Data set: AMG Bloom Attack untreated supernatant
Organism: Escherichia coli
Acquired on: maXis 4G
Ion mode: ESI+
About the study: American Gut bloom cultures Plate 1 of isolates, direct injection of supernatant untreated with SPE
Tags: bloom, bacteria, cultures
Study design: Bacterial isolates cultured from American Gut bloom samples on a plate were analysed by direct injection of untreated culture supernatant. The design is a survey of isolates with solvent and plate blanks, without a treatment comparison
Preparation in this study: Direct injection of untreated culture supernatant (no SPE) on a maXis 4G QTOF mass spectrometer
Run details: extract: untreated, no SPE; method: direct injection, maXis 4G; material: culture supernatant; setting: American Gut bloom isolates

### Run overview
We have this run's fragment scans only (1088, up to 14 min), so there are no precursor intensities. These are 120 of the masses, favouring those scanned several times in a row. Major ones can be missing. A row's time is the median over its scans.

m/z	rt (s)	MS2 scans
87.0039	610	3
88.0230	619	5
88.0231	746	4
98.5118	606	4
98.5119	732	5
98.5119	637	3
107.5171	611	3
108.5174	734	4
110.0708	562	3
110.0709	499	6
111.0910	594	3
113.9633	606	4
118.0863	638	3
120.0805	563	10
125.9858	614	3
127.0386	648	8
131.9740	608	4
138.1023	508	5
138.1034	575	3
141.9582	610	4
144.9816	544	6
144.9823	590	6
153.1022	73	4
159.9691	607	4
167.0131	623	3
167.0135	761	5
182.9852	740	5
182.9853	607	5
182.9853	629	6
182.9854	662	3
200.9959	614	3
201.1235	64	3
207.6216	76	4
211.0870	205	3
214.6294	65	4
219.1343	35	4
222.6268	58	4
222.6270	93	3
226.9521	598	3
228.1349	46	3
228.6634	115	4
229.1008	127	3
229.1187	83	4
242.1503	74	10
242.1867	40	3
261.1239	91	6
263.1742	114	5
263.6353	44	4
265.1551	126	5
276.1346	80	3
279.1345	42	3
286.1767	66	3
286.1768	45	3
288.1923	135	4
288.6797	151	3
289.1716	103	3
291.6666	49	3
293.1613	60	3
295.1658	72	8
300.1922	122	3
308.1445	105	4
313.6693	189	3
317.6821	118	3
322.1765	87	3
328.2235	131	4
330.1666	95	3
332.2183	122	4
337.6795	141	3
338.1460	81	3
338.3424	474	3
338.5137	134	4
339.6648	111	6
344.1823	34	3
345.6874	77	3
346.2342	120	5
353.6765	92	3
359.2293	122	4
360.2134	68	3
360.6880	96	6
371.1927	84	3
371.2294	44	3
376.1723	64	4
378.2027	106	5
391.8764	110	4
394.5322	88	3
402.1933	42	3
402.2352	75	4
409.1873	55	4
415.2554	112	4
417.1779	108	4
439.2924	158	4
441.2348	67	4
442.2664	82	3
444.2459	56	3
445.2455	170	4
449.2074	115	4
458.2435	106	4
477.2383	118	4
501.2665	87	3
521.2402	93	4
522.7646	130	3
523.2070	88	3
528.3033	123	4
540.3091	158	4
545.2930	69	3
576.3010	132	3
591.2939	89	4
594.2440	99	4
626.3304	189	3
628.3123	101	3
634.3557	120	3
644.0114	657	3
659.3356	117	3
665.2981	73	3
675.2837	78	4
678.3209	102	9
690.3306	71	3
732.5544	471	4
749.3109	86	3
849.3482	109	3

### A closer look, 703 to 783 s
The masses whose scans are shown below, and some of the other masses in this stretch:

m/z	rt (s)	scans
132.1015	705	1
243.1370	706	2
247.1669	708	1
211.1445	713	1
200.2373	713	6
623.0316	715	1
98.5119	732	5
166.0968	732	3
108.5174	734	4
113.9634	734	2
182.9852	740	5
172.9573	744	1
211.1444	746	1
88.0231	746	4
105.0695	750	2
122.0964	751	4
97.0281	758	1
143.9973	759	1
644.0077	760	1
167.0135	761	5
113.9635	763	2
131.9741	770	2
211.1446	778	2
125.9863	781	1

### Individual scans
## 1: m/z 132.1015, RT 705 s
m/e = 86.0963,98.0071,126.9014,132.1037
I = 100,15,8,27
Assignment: Likely formula C6H13NO2 ([M+H]+, ion C6H14NO2+). Confidence 0.71.
Peak assignments: 86.0963 C5H12N+ (CH2O2 lost)
Chance of each structure for C6H13NO2 [M+H]+: Isoleucine, CCC(C)C(N)C(=O)O 0.11; not listed 0.89

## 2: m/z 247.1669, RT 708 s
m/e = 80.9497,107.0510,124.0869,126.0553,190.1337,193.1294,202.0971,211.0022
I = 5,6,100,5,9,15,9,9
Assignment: The ion is C12H19N6+. This scan alone may not settle the call. Confidence 0.97.
Peak assignments: 124.0869 C6H10N3+; 190.1337 C11H16N3+ (CH3N3 lost)

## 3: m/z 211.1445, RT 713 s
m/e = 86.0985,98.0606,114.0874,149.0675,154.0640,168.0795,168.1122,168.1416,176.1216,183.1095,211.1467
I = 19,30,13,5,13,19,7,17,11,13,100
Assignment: Fragments with one fitting formula: 98.0606 C5H8NO+.

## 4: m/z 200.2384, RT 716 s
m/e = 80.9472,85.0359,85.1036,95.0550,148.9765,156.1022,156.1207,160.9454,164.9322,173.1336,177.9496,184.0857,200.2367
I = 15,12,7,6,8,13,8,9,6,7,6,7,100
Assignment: Best ion formula, uncertain: C13H30N+. This scan alone may not settle the call.

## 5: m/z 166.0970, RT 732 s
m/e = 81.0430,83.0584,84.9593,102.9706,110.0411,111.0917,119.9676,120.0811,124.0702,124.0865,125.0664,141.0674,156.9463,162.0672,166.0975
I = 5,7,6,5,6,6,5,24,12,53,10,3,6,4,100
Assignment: The ion is C8H12N3O+. This scan alone may not settle the call.

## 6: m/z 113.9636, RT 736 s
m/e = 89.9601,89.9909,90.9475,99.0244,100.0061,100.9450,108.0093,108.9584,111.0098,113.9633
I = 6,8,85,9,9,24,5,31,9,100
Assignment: Reads as inorganic or metal-containing ion. Confidence 0.80.

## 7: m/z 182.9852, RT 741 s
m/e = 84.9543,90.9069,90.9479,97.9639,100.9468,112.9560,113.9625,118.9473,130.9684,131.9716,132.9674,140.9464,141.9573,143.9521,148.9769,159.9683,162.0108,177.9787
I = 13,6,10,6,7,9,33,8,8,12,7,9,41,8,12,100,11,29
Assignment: Reads as inorganic or metal-containing ion. Confidence 0.65.

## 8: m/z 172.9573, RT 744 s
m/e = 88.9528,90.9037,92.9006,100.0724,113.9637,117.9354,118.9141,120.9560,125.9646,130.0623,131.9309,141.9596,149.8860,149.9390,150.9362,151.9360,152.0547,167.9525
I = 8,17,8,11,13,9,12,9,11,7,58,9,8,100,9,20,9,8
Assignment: Reads as inorganic or metal-containing ion. Confidence 0.80.

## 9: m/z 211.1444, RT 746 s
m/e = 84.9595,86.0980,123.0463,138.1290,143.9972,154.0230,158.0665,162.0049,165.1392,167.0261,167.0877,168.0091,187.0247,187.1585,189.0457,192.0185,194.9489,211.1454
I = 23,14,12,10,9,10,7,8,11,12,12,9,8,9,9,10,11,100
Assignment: Best ion formula, uncertain: C11H19N2O2+.

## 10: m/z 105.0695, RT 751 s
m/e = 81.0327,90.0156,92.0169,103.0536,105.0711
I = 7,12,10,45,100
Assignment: Best ion formula, uncertain: C8H9+.

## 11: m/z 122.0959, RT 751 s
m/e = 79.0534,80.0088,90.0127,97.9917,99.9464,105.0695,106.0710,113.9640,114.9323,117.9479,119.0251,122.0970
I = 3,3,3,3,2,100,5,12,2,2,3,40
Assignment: The ion is C8H12N+. Confidence 0.96. Class: Benzene and substituted derivatives. This scan alone may not settle the call.
Peak assignments: 105.0695 C8H9+ (NH3 lost); 122.0970 precursor

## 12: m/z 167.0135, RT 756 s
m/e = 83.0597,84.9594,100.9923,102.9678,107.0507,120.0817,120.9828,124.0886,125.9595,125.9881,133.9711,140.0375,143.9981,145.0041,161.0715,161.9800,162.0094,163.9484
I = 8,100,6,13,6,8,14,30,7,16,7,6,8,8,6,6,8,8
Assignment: Probably not a sample metabolite as such: calcium adduct ion, CaC5H7N2O2+. This scan alone may not settle the call. Confidence 0.87.

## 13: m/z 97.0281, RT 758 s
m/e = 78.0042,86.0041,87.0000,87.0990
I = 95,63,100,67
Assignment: The ion is C5H5O2+. This scan alone may not settle the call.

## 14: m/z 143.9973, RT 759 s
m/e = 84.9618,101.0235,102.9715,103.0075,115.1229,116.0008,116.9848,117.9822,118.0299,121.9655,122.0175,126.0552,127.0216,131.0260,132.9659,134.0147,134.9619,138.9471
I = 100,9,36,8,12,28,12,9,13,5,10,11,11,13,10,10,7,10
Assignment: Probably not a sample metabolite as such: calcium adduct ion, CaC3H6NO3+. This scan alone may not settle the call. Confidence 0.69.

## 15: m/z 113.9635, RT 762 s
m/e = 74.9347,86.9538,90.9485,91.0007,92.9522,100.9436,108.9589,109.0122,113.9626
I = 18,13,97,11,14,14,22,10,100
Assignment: Reads as inorganic or metal-containing ion. Confidence 0.80.

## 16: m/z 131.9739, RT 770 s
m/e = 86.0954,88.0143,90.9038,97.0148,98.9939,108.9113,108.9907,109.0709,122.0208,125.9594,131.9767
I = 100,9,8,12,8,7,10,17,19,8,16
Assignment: Probably not a sample metabolite as such: iron adduct ion, FeC2H6NO2+. This scan alone may not settle the call. Confidence 0.88.

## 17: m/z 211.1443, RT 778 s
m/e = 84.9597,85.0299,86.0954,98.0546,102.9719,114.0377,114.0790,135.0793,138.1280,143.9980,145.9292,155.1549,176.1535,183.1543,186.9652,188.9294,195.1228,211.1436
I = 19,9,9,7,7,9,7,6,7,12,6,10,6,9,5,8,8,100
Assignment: Likely formula C11H18N2O2 ([M+H]+, ion C11H19N2O2+).

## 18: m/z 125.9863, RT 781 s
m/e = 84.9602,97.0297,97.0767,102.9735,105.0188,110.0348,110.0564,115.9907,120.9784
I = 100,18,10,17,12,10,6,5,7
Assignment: Probably not a sample metabolite as such: calcium adduct ion, CaC3H4NO2+. Confidence 0.61.

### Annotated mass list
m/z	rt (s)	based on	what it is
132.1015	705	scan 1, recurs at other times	probably C6H13NO2 [M+H]+ (perhaps background, or a peak's tail)
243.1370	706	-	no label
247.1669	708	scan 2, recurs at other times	probably C12H19N6+ (perhaps background, or a peak's tail)
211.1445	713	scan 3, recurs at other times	no label (perhaps background, or a peak's tail)
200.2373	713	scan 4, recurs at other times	tentatively C13H30N+ (perhaps background, or a peak's tail)
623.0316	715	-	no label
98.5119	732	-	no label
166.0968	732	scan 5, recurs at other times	probably C8H12N3O+ (perhaps background, or a peak's tail)
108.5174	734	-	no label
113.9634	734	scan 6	probably an inorganic or metal-containing ion
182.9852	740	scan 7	probably an inorganic or metal-containing ion
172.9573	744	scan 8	probably an inorganic or metal-containing ion
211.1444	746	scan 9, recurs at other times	tentatively C11H19N2O2+ (perhaps background, or a peak's tail)
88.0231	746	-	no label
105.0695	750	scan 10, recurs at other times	tentatively C8H9+ (perhaps background, or a peak's tail)
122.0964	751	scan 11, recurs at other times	probably C8H12N+ (perhaps background, or a peak's tail)
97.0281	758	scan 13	probably C5H5O2+
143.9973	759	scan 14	probably a calcium adduct ion
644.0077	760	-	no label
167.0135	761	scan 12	probably a calcium adduct ion
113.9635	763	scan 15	probably an inorganic or metal-containing ion
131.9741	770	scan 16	probably an iron adduct ion
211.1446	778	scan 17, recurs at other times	probably C11H18N2O2 [M+H]+ (perhaps background, or a peak's tail)
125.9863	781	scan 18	probably a calcium adduct ion